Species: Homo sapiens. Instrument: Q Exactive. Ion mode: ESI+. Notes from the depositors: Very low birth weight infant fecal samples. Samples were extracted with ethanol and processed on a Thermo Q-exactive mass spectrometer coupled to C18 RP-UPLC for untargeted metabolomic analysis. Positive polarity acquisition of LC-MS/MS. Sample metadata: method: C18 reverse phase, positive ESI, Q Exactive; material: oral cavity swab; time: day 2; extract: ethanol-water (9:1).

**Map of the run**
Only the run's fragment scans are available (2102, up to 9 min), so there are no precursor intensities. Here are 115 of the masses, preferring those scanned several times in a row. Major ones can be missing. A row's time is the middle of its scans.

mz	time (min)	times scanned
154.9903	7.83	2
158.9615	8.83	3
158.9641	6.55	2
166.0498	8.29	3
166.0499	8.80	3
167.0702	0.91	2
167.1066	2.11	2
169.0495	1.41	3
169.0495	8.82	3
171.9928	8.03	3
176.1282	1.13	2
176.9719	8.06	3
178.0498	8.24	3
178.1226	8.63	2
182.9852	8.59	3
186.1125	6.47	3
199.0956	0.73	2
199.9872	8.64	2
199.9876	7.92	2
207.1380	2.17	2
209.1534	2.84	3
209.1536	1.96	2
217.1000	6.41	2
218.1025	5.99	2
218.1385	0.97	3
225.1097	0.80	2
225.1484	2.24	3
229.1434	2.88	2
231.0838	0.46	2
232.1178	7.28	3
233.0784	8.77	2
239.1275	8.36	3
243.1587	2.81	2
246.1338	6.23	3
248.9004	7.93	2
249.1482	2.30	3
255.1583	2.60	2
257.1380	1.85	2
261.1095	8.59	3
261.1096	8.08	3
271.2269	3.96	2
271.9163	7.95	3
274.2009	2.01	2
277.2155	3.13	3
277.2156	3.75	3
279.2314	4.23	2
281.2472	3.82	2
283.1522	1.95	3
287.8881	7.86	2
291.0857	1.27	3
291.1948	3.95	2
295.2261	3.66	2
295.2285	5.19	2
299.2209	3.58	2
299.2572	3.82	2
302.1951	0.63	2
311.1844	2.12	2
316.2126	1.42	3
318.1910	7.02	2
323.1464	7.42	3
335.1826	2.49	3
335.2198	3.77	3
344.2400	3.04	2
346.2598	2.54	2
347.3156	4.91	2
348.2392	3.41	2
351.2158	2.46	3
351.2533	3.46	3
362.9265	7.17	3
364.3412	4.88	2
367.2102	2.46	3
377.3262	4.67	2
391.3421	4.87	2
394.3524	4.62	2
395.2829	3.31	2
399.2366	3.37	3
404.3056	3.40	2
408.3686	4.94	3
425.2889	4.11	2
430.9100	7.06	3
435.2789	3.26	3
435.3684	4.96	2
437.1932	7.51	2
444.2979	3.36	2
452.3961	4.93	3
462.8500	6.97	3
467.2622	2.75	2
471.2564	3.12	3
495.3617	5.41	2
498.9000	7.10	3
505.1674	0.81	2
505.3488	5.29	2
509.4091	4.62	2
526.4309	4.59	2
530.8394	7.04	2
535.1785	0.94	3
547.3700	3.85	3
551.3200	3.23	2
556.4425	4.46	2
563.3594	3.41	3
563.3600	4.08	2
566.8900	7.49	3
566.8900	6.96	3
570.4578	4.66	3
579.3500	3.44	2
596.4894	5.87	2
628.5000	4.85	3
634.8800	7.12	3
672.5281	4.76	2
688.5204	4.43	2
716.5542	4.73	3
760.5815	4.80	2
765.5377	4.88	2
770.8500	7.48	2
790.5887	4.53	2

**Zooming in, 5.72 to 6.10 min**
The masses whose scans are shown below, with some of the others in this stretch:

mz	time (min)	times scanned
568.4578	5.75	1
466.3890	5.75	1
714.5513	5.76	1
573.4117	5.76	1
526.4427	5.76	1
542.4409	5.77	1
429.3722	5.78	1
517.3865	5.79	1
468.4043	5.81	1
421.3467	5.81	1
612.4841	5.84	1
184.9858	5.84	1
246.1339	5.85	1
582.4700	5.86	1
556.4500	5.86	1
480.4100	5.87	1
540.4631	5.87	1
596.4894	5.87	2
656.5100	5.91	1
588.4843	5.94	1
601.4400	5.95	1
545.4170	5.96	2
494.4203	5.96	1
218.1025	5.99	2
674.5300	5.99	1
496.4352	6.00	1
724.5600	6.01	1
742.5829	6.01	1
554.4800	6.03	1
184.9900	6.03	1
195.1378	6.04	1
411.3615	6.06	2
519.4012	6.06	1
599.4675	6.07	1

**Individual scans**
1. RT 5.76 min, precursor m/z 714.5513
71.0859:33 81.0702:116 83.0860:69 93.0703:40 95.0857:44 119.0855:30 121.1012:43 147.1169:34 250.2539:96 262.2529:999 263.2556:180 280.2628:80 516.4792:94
Assigned ions: 262.2529 C18H32N+, 81.0702 C6H9+. Tentatively the lipid HexCer 34:2;O3 (C40H75NO9, [M+H]+). Estimated probability 0.65.

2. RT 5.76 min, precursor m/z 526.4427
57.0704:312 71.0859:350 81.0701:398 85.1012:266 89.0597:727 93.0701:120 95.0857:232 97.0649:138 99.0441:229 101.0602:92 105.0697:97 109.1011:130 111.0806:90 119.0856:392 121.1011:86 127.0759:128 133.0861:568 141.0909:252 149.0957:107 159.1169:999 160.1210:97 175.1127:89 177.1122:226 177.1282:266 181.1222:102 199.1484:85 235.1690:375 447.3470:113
Fragments with one fitting formula: 159.1169 C12H15+, 119.0856 C9H11+, 89.0597 C4H9O2+, 81.0701 C6H9+, 71.0859 C5H11+. No confident formula. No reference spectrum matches.

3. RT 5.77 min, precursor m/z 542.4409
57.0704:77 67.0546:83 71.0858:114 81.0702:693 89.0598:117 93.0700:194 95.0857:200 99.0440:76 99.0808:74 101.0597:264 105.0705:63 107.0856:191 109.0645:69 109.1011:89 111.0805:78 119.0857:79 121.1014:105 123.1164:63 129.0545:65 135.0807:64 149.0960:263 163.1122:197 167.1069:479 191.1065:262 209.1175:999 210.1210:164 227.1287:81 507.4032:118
Losses from the precursor: H2O + NH3 to 507.4032. C31H60NO6+; most likely C31H56O6 as [M+NH4]+. No structure assigned. A better scan would help confirm this. Estimated probability 0.75.

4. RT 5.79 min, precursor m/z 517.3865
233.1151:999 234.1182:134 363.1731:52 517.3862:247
C30H54NaO5+; most likely C30H54O5 as [M+Na]+. No structure assigned. Another ion of the same compound would help confirm this. Estimated probability 0.72.

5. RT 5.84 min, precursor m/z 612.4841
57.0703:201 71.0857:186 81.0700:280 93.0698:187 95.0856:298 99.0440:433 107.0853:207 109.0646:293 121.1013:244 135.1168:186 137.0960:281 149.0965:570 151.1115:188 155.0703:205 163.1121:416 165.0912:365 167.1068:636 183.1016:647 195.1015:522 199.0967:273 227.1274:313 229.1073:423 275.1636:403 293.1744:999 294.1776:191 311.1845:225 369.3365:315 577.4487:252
Losses from the precursor: H2O + NH3 to 577.4487. Assigned ions: 293.1744 C17H25O4+, 195.1015 C11H15O3+, 183.1016 C10H15O3+, 167.1068 C10H15O2+, 149.0965 C10H13O+, 99.0440 C5H7O2+. Ion formula probably C35H66NO7+. Estimated probability 0.58.

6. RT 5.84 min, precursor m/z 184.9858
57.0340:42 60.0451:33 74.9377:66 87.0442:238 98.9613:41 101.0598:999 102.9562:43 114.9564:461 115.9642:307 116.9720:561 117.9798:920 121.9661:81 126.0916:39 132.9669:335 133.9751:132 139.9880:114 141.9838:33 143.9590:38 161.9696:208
Reads as inorganic or metal-containing ion. Estimated probability 0.80.

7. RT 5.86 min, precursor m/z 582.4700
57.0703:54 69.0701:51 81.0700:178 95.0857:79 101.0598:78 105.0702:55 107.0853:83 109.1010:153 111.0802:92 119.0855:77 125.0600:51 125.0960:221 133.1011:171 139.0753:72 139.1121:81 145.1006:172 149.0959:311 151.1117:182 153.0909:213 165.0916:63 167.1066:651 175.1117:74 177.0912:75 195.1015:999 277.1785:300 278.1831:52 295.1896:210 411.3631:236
Fragments with one fitting formula: 145.1006 C11H13+, 109.1010 C8H13+, 107.0853 C8H11+, 95.0857 C7H11+, 81.0700 C6H9+. Ranked ion formulas (unconfirmed): C34H64NO6+, score 0.38. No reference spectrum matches.

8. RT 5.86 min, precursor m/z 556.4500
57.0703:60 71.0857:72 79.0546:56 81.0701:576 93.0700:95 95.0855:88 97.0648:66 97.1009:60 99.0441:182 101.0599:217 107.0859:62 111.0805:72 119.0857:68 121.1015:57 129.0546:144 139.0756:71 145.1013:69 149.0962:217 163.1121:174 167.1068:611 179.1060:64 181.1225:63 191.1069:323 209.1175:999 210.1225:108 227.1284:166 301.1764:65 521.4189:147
Fragments with one fitting formula: 145.1013 C11H13+, 95.0855 C7H11+, 93.0700 C7H9+, 81.0701 C6H9+, 71.0857 C5H11+. No confident formula. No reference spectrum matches.

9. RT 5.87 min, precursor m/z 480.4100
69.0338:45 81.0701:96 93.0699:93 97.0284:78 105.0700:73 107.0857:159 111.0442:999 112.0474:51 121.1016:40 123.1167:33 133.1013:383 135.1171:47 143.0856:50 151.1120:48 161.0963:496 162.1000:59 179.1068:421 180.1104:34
Fragments with one fitting formula: 107.0857 C8H11+, 105.0700 C8H9+, 93.0699 C7H9+, 81.0701 C6H9+. No confident formula. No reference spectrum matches.

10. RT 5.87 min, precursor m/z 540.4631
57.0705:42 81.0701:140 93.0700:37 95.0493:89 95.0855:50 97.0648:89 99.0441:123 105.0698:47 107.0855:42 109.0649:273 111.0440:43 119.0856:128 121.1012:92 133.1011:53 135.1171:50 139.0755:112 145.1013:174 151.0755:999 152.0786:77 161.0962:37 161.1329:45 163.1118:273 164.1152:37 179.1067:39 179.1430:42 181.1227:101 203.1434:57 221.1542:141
Ion formula probably C32H62NO5+. Another ion of the same compound would help confirm this. Estimated probability 0.78.

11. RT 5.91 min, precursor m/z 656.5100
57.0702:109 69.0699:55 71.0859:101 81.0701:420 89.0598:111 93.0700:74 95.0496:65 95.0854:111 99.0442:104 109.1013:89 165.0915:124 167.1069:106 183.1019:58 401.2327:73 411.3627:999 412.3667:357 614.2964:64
Composition C37H70NO8+; not identified further. A better scan would help confirm this.

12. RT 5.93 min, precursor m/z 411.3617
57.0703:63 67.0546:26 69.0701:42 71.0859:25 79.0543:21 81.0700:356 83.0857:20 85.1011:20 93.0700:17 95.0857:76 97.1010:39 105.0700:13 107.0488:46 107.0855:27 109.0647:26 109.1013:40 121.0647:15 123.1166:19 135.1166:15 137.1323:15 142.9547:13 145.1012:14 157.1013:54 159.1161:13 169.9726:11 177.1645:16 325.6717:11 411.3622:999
Tentatively Stigmasta-3,5-dien-7-one, CCC(CCC(C)C1CCC2C3C(=O)C=C4C=CCCC4(C)C3CCC12C)C(C)C (C29H46O, [M+H]+). Estimated probability 0.51.
Possible structures for C29H46O [M+H]+ (probability):
  Stigmasta-3,5-dien-7-one, CCC(CCC(C)C1CCC2C3C(=O)C=C4C=CCCC4(C)C3CCC12C)C(C)C (51%)
  Stigmasta-4,6-dien-3-one, CCC(CCC(C)C1CCC2C3C=CC4=CC(=O)CCC4(C)C3CCC12C)C(C)C (6%)
  CCC(CCC(C)C1CCC2C3CC(=O)C4=CC=CCC4(C)C3CCC12C)C(C)C (5%)
  other (38%)

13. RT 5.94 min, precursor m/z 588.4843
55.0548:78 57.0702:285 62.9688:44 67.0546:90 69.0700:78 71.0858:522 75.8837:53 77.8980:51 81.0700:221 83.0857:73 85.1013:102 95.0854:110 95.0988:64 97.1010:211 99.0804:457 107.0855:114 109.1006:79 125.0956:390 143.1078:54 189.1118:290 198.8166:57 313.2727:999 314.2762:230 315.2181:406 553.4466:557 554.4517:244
Losses from the precursor: H2O + NH3 to 553.4466. Ion formula probably C33H66NO7+. Another ion of the same compound would help confirm this. Estimated probability 0.51.

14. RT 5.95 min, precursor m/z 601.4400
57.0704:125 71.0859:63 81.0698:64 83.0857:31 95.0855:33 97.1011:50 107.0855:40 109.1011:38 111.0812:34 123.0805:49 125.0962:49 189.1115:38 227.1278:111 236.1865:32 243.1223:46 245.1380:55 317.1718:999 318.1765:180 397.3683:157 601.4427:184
C35H62NaO6+; most likely C35H62O6 as [M+Na]+. No structure assigned. Another ion of the same compound would help confirm this. Estimated probability 0.75.

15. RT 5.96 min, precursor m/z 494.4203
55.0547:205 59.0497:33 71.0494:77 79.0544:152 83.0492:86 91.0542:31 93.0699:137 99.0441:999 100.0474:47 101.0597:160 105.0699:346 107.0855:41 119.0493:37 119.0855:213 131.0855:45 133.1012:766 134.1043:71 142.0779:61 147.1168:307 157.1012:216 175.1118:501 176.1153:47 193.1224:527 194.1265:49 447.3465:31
Fragment formulas: 193.1224 C12H17O2+, 175.1118 C12H15O+, 105.0699 C8H9+, 99.0441 C5H7O2+. C30H56NO4+; most likely C30H52O4 as [M+NH4]+. No structure assigned. Estimated probability 0.81.

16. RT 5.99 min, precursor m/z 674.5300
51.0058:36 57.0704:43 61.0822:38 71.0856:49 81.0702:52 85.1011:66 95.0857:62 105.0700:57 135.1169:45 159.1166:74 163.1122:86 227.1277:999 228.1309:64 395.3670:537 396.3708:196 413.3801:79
Fragments with one fitting formula: 163.1122 C11H15O+, 159.1166 C12H15+, 105.0700 C8H9+, 95.0857 C7H11+, 85.1011 C6H13+. No confident formula. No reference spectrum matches.

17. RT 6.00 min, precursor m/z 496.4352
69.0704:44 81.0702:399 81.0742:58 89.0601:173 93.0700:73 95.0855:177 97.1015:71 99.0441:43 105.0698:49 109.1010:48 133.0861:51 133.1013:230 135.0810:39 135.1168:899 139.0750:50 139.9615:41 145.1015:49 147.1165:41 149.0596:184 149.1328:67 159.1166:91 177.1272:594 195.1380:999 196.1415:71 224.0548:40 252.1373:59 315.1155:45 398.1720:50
Ion formula probably C30H58NO4+. Estimated probability 0.53.

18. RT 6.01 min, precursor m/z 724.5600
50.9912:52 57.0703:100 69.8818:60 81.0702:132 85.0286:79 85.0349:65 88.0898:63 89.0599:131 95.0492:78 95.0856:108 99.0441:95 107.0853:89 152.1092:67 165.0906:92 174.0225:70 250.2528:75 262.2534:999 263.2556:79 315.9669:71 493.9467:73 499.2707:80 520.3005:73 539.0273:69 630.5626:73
Fragments with one fitting formula: 107.0853 C8H11+, 95.0856 C7H11+, 89.0599 C4H9O2+, 81.0702 C6H9+, 57.0703 C4H9+. No confident formula. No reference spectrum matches.

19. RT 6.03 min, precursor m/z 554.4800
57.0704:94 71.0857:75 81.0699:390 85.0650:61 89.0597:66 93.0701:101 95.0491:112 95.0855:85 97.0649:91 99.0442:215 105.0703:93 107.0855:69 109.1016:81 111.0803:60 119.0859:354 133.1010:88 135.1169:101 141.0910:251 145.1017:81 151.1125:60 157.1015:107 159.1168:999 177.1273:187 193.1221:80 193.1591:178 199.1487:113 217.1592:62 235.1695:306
Ranked ion formulas (unconfirmed): C33H64NO5+, score 0.50. Top candidate: [M+NH4]+ of C33H60O5. If C33H64NO5+: assigned product ions: 235.1695 C15H23O2+, 159.1168 C12H15+, 141.0910 C8H13O2+, 119.0859 C9H11+, 99.0442 C5H7O2+, 81.0699 C6H9+. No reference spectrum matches.

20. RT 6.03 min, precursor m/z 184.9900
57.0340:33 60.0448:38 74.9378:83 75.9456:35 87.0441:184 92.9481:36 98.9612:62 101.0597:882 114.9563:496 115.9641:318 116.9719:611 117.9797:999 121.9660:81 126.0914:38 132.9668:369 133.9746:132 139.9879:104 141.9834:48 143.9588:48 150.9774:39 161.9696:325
Reads as inorganic or metal-containing ion. Estimated probability 0.80.

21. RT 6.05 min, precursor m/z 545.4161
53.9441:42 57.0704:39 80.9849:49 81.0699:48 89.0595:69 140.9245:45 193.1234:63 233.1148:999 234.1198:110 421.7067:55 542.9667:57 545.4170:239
Ion formula probably C32H58NaO5+. A better scan would help confirm this. Estimated probability 0.75.

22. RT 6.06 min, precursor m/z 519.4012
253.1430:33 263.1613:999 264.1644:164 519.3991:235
Ion formula probably C30H56NaO5+. Estimated probability 0.51.

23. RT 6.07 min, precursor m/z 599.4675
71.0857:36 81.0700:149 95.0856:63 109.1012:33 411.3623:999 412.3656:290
C38H63O5+; most likely C38H62O5 as [M+H]+. No structure assigned. Estimated probability 0.79. Likely class: Steroids and steroid derivatives.
Possible structures for C38H62O5 [M+H]+ (probability):
  CCC(CCC(C)C1CCC2C3C(=O)C=C4CC(OC(=O)CCCCCCCC(=O)O)CCC4(C)C3CCC12C)C(C)C (in silico) (13%)
  CCCCCCCCCCCCC=CC12C(=O)OC3(C)OC4(C)OC(=O)C(=CC1CCCCCCCCCCCC)C4C32 (6%)
  other (81%)

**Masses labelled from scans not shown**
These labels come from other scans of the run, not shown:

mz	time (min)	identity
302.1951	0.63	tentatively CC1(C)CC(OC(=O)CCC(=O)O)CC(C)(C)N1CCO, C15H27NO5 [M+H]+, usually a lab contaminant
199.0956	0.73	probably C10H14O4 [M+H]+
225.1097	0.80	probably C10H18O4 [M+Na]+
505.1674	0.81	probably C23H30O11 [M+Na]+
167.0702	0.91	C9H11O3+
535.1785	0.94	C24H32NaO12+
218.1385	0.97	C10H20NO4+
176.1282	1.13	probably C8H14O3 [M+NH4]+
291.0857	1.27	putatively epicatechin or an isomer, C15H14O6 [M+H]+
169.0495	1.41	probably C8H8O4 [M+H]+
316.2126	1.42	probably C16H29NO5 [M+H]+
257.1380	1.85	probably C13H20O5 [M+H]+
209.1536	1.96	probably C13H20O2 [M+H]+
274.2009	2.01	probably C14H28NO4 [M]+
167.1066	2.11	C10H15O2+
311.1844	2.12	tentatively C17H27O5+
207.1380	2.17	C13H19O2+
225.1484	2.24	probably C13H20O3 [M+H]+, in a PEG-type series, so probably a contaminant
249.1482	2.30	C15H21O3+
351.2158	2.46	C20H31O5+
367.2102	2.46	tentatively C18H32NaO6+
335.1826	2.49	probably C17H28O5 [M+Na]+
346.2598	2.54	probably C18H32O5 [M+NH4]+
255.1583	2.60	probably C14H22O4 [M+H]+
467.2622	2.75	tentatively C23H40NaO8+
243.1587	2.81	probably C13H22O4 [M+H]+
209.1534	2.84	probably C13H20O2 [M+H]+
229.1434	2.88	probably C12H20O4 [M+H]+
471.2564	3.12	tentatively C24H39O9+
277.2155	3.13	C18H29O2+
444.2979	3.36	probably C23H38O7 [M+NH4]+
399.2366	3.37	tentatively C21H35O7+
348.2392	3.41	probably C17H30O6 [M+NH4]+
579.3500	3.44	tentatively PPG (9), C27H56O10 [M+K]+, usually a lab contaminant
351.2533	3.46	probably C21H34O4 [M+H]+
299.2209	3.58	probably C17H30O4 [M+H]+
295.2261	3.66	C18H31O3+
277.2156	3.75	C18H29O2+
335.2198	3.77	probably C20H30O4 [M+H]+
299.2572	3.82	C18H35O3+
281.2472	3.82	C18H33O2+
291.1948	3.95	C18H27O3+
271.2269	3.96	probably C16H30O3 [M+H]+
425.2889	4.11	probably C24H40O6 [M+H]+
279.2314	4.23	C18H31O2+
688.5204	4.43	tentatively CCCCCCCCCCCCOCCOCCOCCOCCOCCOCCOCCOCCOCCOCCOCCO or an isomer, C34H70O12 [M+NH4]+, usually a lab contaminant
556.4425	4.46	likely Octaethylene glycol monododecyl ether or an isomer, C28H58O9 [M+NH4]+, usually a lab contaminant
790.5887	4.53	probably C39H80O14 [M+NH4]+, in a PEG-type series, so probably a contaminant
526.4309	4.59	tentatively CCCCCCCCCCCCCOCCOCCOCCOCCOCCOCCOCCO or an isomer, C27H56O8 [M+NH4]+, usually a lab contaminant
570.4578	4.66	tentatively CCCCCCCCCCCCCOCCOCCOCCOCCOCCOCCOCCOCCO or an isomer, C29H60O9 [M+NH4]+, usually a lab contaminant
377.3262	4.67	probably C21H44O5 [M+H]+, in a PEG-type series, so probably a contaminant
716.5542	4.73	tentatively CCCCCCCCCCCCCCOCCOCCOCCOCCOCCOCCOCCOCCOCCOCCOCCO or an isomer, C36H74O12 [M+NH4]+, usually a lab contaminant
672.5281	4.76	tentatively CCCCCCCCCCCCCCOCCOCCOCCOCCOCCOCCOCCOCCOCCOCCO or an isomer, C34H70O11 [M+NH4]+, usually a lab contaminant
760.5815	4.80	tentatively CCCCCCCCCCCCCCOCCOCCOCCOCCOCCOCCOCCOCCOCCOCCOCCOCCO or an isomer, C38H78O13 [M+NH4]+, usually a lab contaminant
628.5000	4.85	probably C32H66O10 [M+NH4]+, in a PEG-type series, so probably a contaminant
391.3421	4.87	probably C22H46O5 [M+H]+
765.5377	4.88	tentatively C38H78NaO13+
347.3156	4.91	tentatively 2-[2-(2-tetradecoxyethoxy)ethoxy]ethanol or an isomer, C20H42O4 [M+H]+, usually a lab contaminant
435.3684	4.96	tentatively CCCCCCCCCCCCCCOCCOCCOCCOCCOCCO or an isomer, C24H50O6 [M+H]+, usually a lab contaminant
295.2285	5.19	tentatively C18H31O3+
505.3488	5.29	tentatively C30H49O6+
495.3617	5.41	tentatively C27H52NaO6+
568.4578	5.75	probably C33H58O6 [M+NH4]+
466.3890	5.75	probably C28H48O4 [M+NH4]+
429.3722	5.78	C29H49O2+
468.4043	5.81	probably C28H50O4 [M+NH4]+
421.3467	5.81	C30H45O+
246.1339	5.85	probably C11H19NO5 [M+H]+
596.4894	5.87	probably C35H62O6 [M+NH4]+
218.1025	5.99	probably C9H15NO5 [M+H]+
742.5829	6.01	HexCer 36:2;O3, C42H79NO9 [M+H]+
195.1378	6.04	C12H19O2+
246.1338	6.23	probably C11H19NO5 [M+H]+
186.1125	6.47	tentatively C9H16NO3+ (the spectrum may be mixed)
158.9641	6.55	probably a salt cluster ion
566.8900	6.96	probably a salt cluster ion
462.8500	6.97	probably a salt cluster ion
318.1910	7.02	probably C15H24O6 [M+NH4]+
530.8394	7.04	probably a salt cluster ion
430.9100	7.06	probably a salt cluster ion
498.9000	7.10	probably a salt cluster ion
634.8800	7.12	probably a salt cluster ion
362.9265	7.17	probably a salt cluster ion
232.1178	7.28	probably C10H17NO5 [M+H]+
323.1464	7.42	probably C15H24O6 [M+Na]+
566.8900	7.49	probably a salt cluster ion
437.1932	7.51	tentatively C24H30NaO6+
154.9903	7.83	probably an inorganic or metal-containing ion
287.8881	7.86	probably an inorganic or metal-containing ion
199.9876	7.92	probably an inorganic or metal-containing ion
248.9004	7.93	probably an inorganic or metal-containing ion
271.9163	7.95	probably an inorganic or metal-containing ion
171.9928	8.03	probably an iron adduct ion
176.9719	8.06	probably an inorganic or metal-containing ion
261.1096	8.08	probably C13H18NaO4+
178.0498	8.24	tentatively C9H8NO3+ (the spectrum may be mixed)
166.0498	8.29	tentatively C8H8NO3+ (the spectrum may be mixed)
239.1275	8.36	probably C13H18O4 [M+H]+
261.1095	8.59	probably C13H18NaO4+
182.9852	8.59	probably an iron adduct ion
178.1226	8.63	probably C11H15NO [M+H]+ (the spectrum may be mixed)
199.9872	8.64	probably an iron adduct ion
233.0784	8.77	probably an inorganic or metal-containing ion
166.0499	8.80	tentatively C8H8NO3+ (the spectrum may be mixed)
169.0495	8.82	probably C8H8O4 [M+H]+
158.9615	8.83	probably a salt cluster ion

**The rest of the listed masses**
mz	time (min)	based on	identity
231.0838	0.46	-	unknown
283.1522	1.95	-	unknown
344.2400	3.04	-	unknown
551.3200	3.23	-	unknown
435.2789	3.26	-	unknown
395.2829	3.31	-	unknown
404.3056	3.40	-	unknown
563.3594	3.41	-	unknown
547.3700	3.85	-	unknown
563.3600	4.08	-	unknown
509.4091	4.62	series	likely an ethoxylated polymer, in a series 44.026 Da apart in neutral mass
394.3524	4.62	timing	probably [M+NH4]+ of the molecule that gives 377.3262 (C21H44O5), in a PEG-type series, so probably a contaminant
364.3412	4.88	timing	probably [M+NH4]+ of the molecule that gives 347.3156 (tentatively 2-[2-(2-tetradecoxyethoxy)ethoxy]ethanol or an isomer), usually a lab contaminant
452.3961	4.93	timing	probably [M+NH4]+ of the molecule that gives 435.3684 (tentatively CCCCCCCCCCCCCCOCCOCCOCCOCCOCCO or an isomer), usually a lab contaminant
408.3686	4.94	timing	probably [M+NH4]+ of the molecule that gives 391.3421 (C22H46O5)
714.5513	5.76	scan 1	tentatively HexCer 34:2;O3, C40H75NO9 [M+H]+
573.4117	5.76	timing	probably [M+Na]+ of the molecule that gives 568.4578 (C33H58O6)
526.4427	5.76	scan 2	unknown
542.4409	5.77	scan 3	probably C31H56O6 [M+NH4]+
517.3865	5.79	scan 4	probably C30H54O5 [M+Na]+
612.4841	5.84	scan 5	tentatively C35H66NO7+
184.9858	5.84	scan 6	probably an inorganic or metal-containing ion
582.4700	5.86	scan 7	unknown
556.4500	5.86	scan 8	unknown
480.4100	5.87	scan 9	unknown
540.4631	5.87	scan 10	tentatively C32H62NO5+
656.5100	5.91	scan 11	probably C37H70NO8+
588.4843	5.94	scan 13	tentatively C33H66NO7+
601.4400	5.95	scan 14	probably C35H62O6 [M+Na]+
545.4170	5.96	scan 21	tentatively C32H58NaO5+
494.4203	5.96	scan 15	probably C30H52O4 [M+NH4]+
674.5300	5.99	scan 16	unknown
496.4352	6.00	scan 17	tentatively C30H58NO4+
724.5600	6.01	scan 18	unknown
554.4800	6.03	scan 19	unknown
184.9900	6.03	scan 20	probably an inorganic or metal-containing ion
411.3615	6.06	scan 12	tentatively Stigmasta-3,5-dien-7-one, C29H46O [M+H]+
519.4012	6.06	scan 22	tentatively C30H56NaO5+
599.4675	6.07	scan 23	probably C38H62O5 [M+H]+
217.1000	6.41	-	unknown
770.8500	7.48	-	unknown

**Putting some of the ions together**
- At 4.67 min, 2 masses probably come from one molecule, C21H44O5, in a PEG-type series, so probably a contaminant: 377.3262 [M+H]+ and 394.3524 [M+NH4]+.
- At 4.87 min, 2 masses probably come from one molecule, C22H46O5: 391.3421 [M+H]+ and 408.3686 [M+NH4]+.
- At 4.91 min, 2 masses probably come from one molecule, tentatively 2-[2-(2-tetradecoxyethoxy)ethoxy]ethanol or an isomer (C20H42O4), usually a lab contaminant: 347.3156 [M+H]+ and 364.3412 [M+NH4]+.
- At 4.96 min, 2 masses probably come from one molecule, tentatively CCCCCCCCCCCCCCOCCOCCOCCOCCOCCO or an isomer (C24H50O6), usually a lab contaminant: 435.3684 [M+H]+ and 452.3961 [M+NH4]+.
- At 5.75 min, 2 masses probably come from one molecule, C33H58O6: 568.4578 [M+NH4]+ and 573.4117 [M+Na]+.